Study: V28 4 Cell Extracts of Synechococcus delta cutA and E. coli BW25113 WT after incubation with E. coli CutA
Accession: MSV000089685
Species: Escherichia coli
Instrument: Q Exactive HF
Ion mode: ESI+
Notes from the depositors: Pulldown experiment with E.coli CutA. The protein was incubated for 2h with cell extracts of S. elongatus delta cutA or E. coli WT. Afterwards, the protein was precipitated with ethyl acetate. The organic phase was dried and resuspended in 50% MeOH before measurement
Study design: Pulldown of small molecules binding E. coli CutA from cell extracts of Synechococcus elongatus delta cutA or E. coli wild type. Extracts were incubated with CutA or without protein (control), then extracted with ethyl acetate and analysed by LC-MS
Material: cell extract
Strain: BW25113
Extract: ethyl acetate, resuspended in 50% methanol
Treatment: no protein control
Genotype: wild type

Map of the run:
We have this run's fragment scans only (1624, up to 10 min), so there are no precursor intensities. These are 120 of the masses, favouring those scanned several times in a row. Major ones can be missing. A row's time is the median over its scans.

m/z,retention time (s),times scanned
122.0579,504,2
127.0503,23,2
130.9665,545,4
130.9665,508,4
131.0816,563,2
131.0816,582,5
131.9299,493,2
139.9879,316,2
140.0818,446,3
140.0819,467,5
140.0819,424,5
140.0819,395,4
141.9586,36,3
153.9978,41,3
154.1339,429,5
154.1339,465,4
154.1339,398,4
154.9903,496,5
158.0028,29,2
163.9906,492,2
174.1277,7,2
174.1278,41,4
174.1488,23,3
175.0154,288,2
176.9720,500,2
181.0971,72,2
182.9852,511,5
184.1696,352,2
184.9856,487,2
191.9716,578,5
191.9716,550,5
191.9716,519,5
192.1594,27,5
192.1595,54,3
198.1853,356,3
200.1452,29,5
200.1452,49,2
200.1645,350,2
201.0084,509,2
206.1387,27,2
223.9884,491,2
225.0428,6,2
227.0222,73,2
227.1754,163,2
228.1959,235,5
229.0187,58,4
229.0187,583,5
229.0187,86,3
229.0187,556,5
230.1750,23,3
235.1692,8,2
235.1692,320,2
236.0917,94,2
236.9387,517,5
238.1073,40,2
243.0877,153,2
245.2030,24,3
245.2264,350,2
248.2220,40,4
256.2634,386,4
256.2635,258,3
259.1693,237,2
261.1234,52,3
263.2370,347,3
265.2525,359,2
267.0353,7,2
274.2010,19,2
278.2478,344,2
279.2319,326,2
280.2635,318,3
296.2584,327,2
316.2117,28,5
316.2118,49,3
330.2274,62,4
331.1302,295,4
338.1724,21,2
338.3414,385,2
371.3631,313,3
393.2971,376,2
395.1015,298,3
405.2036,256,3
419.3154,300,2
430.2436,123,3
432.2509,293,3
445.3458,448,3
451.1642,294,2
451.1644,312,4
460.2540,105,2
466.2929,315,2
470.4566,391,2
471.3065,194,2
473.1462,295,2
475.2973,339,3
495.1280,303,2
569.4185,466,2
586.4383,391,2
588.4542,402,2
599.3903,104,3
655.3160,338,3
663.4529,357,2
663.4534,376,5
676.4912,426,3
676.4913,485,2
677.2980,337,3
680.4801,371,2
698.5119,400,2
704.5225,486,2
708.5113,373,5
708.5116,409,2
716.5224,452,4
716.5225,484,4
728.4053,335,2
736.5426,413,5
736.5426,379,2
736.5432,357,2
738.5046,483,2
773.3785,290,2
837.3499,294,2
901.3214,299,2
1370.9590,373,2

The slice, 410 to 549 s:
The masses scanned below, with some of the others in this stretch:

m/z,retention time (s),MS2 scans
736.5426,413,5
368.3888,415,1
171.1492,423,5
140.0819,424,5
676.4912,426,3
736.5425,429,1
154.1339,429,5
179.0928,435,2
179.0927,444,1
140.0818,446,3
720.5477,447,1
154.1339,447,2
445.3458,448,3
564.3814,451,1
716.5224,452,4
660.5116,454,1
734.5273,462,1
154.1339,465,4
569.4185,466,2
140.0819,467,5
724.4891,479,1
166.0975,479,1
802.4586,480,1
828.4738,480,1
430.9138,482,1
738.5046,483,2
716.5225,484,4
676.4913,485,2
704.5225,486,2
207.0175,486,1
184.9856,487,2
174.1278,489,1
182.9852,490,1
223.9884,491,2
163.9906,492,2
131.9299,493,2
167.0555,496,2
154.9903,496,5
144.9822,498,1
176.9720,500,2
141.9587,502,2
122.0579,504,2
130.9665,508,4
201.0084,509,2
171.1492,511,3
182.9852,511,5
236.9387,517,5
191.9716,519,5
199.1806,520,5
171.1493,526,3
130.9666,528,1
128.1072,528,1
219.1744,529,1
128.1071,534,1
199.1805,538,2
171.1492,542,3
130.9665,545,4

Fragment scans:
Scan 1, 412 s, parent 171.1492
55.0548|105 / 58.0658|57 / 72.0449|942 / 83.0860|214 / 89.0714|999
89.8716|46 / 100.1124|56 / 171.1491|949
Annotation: Likely formula C9H18N2O ([M+H]+, ion C9H19N2O+).
Structure candidates for C9H18N2O [M+H]+, most likely first: 3-Cyclohexyl-1,1-dimethylurea, CN(C)C(=O)NC1CCCCC1, p=28%; something else, p=72%
Fragment ions: 55.0548 = C4H7+ (loss of C5H12N2O); 58.0658 = C3H8N+ (loss of C6H11NO); 72.0449 = C3H6NO+ (loss of C6H13N); 83.0860 = C6H11+ (loss of C3H8N2O); 89.0714 = C3H9N2O+ (loss of C6H10); 100.1124 = C6H14N+ (loss of C3H5NO); 171.1491 = C9H19N2O+ precursor

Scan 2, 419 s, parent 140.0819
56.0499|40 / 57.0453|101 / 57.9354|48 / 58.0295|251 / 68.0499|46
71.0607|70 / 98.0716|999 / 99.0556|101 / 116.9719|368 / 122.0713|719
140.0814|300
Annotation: Likely formula C6H9N3O ([M+H]+, ion C6H10N3O+).
Fragment ions: 57.0453 = C2H5N2+ (loss of C4H5NO); 58.0295 = C2H4NO+ (loss of C4H6N2); 68.0499 = C4H6N+ (loss of C2H4N2O); 71.0607 = C3H7N2+ (loss of C3H3NO); 98.0716 = C4H8N3+ (loss of C2H2O); 99.0556 = C4H7N2O+ (loss of C2H3N); 122.0713 = C6H8N3+ (loss of H2O); 140.0814 = C6H10N3O+ precursor

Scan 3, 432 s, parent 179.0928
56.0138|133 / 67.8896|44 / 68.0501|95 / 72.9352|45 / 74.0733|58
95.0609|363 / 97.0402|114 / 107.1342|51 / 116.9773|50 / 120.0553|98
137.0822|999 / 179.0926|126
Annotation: Likely formula C8H10N4O ([M+H]+, ion C8H11N4O+).
Fragment ions: 56.0138 = C2H2NO+ (loss of C6H9N3); 68.0501 = C4H6N+ (loss of C4H5N3O); 95.0609 = C5H7N2+ (loss of C3H4N2O); 97.0402 = C4H5N2O+ (loss of C4H6N2); 120.0553 = C6H6N3+ (loss of C2H5NO); 137.0822 = C6H9N4+ (loss of C2H2O); 179.0926 = C8H11N4O+ precursor

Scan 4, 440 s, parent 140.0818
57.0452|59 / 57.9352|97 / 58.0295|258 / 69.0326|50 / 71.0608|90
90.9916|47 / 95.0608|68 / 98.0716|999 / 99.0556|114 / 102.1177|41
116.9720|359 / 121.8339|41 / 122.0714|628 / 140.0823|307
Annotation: Likely formula C6H9N3O ([M+H]+, ion C6H10N3O+).
Fragment ions: 57.0452 = C2H5N2+ (loss of C4H5NO); 58.0295 = C2H4NO+ (loss of C4H6N2); 71.0608 = C3H7N2+ (loss of C3H3NO); 95.0608 = C5H7N2+ (loss of CH3NO); 98.0716 = C4H8N3+ (loss of C2H2O); 99.0556 = C4H7N2O+ (loss of C2H3N); 122.0714 = C6H8N3+ (loss of H2O); 140.0823 = C6H10N3O+ precursor

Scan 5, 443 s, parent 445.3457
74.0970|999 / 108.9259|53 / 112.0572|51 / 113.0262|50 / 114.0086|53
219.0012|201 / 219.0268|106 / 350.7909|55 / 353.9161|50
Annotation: Small ions: 74.0970 C4H12N+. Ranked ion formulas (unconfirmed): C24H49N2O3S+ 0.18.

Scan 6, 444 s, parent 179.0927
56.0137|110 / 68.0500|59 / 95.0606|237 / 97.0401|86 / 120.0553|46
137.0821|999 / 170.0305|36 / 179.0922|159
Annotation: Likely formula C8H10N4O ([M+H]+, ion C8H11N4O+).
Fragment ions: 56.0137 = C2H2NO+ (loss of C6H9N3); 68.0500 = C4H6N+ (loss of C4H5N3O); 95.0606 = C5H7N2+ (loss of C3H4N2O); 97.0401 = C4H5N2O+ (loss of C4H6N2); 120.0553 = C6H6N3+ (loss of C2H5NO); 137.0821 = C6H9N4+ (loss of C2H2O); 179.0922 = C8H11N4O+ precursor

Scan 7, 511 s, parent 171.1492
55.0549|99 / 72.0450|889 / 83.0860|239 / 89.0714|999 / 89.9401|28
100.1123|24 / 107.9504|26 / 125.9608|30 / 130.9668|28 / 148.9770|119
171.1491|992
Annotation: Likely formula C9H18N2O ([M+H]+, ion C9H19N2O+).
Structure candidates for C9H18N2O [M+H]+, most likely first: 3-Cyclohexyl-1,1-dimethylurea, CN(C)C(=O)NC1CCCCC1, p=28%; something else, p=72%
Fragment ions: 55.0549 = C4H7+ (loss of C5H12N2O); 72.0450 = C3H6NO+ (loss of C6H13N); 83.0860 = C6H11+ (loss of C3H8N2O); 89.0714 = C3H9N2O+ (loss of C6H10); 171.1491 = C9H19N2O+ precursor

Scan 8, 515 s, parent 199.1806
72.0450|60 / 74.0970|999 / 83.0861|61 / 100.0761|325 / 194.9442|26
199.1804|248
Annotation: Likely formula C11H22N2O ([M+H]+, ion C11H23N2O+).
Structure candidates for C11H22N2O [M+H]+, most likely first: 3-cyclohexyl-1,1-diethylurea, CCN(CC)C(=O)NC1CCCCC1, p=20%; something else, p=80%
Fragment ions: 72.0450 = C3H6NO+ (loss of C8H17N); 74.0970 = C4H12N+ (loss of C7H11NO); 83.0861 = C6H11+ (loss of C5H12N2O); 100.0761 = C5H10NO+ (loss of C6H13N); 199.1804 = C11H23N2O+ precursor

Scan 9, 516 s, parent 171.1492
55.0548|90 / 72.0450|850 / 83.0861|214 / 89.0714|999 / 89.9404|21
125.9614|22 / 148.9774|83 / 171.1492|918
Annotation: Likely formula C9H18N2O ([M+H]+, ion C9H19N2O+).
Structure candidates for C9H18N2O [M+H]+, most likely first: 3-Cyclohexyl-1,1-dimethylurea, CN(C)C(=O)NC1CCCCC1, p=28%; something else, p=72%
Fragment ions: 55.0548 = C4H7+ (loss of C5H12N2O); 72.0450 = C3H6NO+ (loss of C6H13N); 83.0861 = C6H11+ (loss of C3H8N2O); 89.0714 = C3H9N2O+ (loss of C6H10); 171.1492 = C9H19N2O+ precursor

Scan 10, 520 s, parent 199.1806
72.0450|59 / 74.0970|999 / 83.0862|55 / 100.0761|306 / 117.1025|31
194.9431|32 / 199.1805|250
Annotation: Likely formula C11H22N2O ([M+H]+, ion C11H23N2O+). Likely class: Organic carbonic acids and derivatives.
Structure candidates for C11H22N2O [M+H]+, most likely first: 3-cyclohexyl-1,1-diethylurea, CCN(CC)C(=O)NC1CCCCC1, p=20%; something else, p=80%
Fragment ions: 72.0450 = C3H6NO+ (loss of C8H17N); 74.0970 = C4H12N+ (loss of C7H11NO); 83.0862 = C6H11+ (loss of C5H12N2O); 100.0761 = C5H10NO+ (loss of C6H13N); 199.1805 = C11H23N2O+ precursor

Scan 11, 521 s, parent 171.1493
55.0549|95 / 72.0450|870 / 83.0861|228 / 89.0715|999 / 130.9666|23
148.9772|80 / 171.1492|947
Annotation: Likely formula C9H18N2O ([M+H]+, ion C9H19N2O+).
Structure candidates for C9H18N2O [M+H]+, most likely first: 3-Cyclohexyl-1,1-dimethylurea, CN(C)C(=O)NC1CCCCC1, p=28%; something else, p=72%
Fragment ions: 55.0549 = C4H7+ (loss of C5H12N2O); 72.0450 = C3H6NO+ (loss of C6H13N); 83.0861 = C6H11+ (loss of C3H8N2O); 89.0715 = C3H9N2O+ (loss of C6H10); 171.1492 = C9H19N2O+ precursor

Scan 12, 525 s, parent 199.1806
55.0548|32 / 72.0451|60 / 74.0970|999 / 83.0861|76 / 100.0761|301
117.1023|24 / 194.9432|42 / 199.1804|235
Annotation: Likely formula C11H22N2O ([M+H]+, ion C11H23N2O+).
Structure candidates for C11H22N2O [M+H]+, most likely first: 3-cyclohexyl-1,1-diethylurea, CCN(CC)C(=O)NC1CCCCC1, p=20%; something else, p=80%
Fragment ions: 72.0451 = C3H6NO+ (loss of C8H17N); 74.0970 = C4H12N+ (loss of C7H11NO); 83.0861 = C6H11+ (loss of C5H12N2O); 100.0761 = C5H10NO+ (loss of C6H13N); 199.1804 = C11H23N2O+ precursor

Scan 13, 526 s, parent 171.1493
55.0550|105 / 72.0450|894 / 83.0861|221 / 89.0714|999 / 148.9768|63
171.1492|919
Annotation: Likely formula C9H18N2O ([M+H]+, ion C9H19N2O+).
Structure candidates for C9H18N2O [M+H]+, most likely first: 3-Cyclohexyl-1,1-dimethylurea, CN(C)C(=O)NC1CCCCC1, p=28%; something else, p=72%
Fragment ions: 55.0550 = C4H7+ (loss of C5H12N2O); 72.0450 = C3H6NO+ (loss of C6H13N); 83.0861 = C6H11+ (loss of C3H8N2O); 89.0714 = C3H9N2O+ (loss of C6H10); 171.1492 = C9H19N2O+ precursor

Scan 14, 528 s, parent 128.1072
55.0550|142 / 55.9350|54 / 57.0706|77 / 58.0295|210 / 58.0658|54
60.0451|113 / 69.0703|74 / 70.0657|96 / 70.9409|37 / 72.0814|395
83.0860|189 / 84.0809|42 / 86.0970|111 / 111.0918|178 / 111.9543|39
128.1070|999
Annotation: Ion formula C7H14NO+; adduct and structure open.
Fragment ions: 55.0550 = C4H7+ (loss of C3H7NO); 57.0706 = C4H9+ (loss of C3H5NO); 58.0295 = C2H4NO+ (loss of C5H10); 58.0658 = C3H8N+ (loss of C4H6O); 60.0451 = C2H6NO+ (loss of C5H8); 69.0703 = C5H9+ (loss of C2H5NO); 70.0657 = C4H8N+ (loss of C3H6O); 72.0814 = C4H10N+ (loss of C3H4O); 83.0860 = C6H11+ (loss of CH3NO); 84.0809 = C5H10N+ (loss of C2H4O); 86.0970 = C5H12N+ (loss of C2H2O); 128.1070 = C7H14NO+ precursor

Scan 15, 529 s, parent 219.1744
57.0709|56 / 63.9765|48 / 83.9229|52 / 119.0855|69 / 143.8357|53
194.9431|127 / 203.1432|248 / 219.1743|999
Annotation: Ion formula C15H23O+; adduct and structure open.
Structure candidates for C15H22O [M+H]+, most likely first: 3,5-Di-tert-butylbenzaldehyde, CC(C)(C)c1cc(C=O)cc(C(C)(C)C)c1, p=11%; something else, p=89%
Fragment ions: 57.0709 = C4H9+ (loss of C11H14O); 119.0855 = C9H11+ (loss of C6H12O); 203.1432 = C14H19O+ (loss of CH4); 219.1743 = C15H23O+ precursor

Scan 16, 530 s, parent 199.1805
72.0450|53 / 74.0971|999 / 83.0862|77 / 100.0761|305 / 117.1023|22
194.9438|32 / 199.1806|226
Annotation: Likely formula C11H22N2O ([M+H]+, ion C11H23N2O+). Likely class: Organic carbonic acids and derivatives.
Structure candidates for C11H22N2O [M+H]+, most likely first: 3-cyclohexyl-1,1-diethylurea, CCN(CC)C(=O)NC1CCCCC1, p=20%; something else, p=80%
Fragment ions: 72.0450 = C3H6NO+ (loss of C8H17N); 74.0971 = C4H12N+ (loss of C7H11NO); 83.0862 = C6H11+ (loss of C5H12N2O); 100.0761 = C5H10NO+ (loss of C6H13N); 199.1806 = C11H23N2O+ precursor

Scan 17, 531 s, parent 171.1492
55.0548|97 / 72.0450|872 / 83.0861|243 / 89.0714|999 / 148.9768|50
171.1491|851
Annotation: Likely formula C9H18N2O ([M+H]+, ion C9H19N2O+).
Structure candidates for C9H18N2O [M+H]+, most likely first: 3-Cyclohexyl-1,1-dimethylurea, CN(C)C(=O)NC1CCCCC1, p=28%; something else, p=72%
Fragment ions: 55.0548 = C4H7+ (loss of C5H12N2O); 72.0450 = C3H6NO+ (loss of C6H13N); 83.0861 = C6H11+ (loss of C3H8N2O); 89.0714 = C3H9N2O+ (loss of C6H10); 171.1491 = C9H19N2O+ precursor

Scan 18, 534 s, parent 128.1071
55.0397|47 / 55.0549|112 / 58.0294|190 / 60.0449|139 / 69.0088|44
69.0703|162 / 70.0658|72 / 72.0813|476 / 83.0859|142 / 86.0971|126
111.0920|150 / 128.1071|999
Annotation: Ion formula C7H14NO+; adduct and structure open.
Fragment ions: 55.0549 = C4H7+ (loss of C3H7NO); 58.0294 = C2H4NO+ (loss of C5H10); 60.0449 = C2H6NO+ (loss of C5H8); 69.0703 = C5H9+ (loss of C2H5NO); 70.0658 = C4H8N+ (loss of C3H6O); 72.0813 = C4H10N+ (loss of C3H4O); 83.0859 = C6H11+ (loss of CH3NO); 86.0971 = C5H12N+ (loss of C2H2O); 128.1071 = C7H14NO+ precursor

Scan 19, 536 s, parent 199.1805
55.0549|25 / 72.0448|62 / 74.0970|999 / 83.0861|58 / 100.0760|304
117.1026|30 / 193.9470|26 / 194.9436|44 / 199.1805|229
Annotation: Likely formula C11H22N2O ([M+H]+, ion C11H23N2O+).
Structure candidates for C11H22N2O [M+H]+, most likely first: 3-cyclohexyl-1,1-diethylurea, CCN(CC)C(=O)NC1CCCCC1, p=20%; something else, p=80%
Fragment ions: 72.0448 = C3H6NO+ (loss of C8H17N); 74.0970 = C4H12N+ (loss of C7H11NO); 83.0861 = C6H11+ (loss of C5H12N2O); 100.0760 = C5H10NO+ (loss of C6H13N); 199.1805 = C11H23N2O+ precursor

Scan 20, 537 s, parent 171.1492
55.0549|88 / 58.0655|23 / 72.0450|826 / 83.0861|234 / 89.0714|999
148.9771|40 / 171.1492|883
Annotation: Likely formula C9H18N2O ([M+H]+, ion C9H19N2O+).
Structure candidates for C9H18N2O [M+H]+, most likely first: 3-Cyclohexyl-1,1-dimethylurea, CN(C)C(=O)NC1CCCCC1, p=28%; something else, p=72%
Fragment ions: 55.0549 = C4H7+ (loss of C5H12N2O); 72.0450 = C3H6NO+ (loss of C6H13N); 83.0861 = C6H11+ (loss of C3H8N2O); 89.0714 = C3H9N2O+ (loss of C6H10); 171.1492 = C9H19N2O+ precursor

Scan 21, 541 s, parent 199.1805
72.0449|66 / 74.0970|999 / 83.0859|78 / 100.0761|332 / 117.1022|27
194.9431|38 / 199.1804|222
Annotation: Likely formula C11H22N2O ([M+H]+, ion C11H23N2O+).
Structure candidates for C11H22N2O [M+H]+, most likely first: 3-cyclohexyl-1,1-diethylurea, CCN(CC)C(=O)NC1CCCCC1, p=20%; something else, p=80%
Fragment ions: 72.0449 = C3H6NO+ (loss of C8H17N); 74.0970 = C4H12N+ (loss of C7H11NO); 83.0859 = C6H11+ (loss of C5H12N2O); 100.0761 = C5H10NO+ (loss of C6H13N); 199.1804 = C11H23N2O+ precursor

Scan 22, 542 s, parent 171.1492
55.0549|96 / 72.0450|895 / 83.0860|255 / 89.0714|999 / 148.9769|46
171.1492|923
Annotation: Likely formula C9H18N2O ([M+H]+, ion C9H19N2O+).
Structure candidates for C9H18N2O [M+H]+, most likely first: 3-Cyclohexyl-1,1-dimethylurea, CN(C)C(=O)NC1CCCCC1, p=28%; something else, p=72%
Fragment ions: 55.0549 = C4H7+ (loss of C5H12N2O); 72.0450 = C3H6NO+ (loss of C6H13N); 83.0860 = C6H11+ (loss of C3H8N2O); 89.0714 = C3H9N2O+ (loss of C6H10); 171.1492 = C9H19N2O+ precursor

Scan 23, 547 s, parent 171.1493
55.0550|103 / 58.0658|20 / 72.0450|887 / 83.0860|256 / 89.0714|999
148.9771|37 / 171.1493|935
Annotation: Likely formula C9H18N2O ([M+H]+, ion C9H19N2O+).
Structure candidates for C9H18N2O [M+H]+, most likely first: 3-Cyclohexyl-1,1-dimethylurea, CN(C)C(=O)NC1CCCCC1, p=28%; something else, p=72%
Fragment ions: 55.0550 = C4H7+ (loss of C5H12N2O); 72.0450 = C3H6NO+ (loss of C6H13N); 83.0860 = C6H11+ (loss of C3H8N2O); 89.0714 = C3H9N2O+ (loss of C6H10); 171.1493 = C9H19N2O+ precursor

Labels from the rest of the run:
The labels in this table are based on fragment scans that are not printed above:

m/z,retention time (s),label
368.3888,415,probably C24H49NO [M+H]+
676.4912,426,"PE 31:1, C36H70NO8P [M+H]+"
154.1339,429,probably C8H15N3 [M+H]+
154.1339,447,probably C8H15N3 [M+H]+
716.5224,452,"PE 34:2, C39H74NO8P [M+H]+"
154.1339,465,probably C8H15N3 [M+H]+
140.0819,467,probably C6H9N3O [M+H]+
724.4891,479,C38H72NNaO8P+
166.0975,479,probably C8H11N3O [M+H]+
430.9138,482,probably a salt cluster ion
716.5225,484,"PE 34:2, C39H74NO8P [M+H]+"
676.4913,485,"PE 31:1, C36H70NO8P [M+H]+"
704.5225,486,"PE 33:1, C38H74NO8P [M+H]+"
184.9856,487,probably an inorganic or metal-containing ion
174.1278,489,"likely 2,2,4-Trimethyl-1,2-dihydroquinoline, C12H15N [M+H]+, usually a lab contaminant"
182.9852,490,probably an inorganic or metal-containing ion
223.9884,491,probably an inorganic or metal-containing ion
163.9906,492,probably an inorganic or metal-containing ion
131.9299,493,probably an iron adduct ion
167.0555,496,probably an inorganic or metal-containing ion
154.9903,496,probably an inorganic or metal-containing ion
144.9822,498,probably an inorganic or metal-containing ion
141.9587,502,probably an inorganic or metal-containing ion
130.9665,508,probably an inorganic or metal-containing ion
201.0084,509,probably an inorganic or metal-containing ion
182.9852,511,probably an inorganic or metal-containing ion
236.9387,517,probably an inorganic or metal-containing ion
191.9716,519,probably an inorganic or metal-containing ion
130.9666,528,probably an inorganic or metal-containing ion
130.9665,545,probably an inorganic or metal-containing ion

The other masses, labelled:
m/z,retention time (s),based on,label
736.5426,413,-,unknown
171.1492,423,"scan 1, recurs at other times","probably C9H18N2O [M+H]+ (perhaps background, or a peak's tail)"
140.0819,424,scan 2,probably C6H9N3O [M+H]+
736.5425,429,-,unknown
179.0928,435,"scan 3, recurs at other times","probably C8H10N4O [M+H]+ (perhaps background, or a peak's tail)"
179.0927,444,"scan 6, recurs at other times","probably C8H10N4O [M+H]+ (perhaps background, or a peak's tail)"
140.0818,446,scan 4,probably C6H9N3O [M+H]+
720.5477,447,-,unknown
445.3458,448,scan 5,unknown
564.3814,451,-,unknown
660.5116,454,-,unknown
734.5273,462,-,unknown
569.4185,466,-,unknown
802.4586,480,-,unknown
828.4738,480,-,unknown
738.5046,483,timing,probably [M+Na]+ of the molecule that gives 716.5225 (PE 34:2)
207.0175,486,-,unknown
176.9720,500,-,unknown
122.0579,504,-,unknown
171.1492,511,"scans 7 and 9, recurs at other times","probably C9H18N2O [M+H]+ (perhaps background, or a peak's tail)"
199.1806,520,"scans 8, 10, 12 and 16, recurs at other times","probably C11H22N2O [M+H]+ (perhaps background, or a peak's tail)"
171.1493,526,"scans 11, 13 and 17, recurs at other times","probably C9H18N2O [M+H]+ (perhaps background, or a peak's tail)"
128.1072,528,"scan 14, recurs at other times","C7H14NO+ (perhaps background, or a peak's tail)"
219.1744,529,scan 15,C15H23O+
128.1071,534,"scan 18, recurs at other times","C7H14NO+ (perhaps background, or a peak's tail)"
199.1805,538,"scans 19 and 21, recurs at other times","probably C11H22N2O [M+H]+ (perhaps background, or a peak's tail)"
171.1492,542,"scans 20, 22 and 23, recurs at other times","probably C9H18N2O [M+H]+ (perhaps background, or a peak's tail)"

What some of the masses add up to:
- At 484 s, 2 masses probably come from one molecule, PE 34:2 (C39H74NO8P): 716.5225 [M+H]+ and 738.5046 [M+Na]+.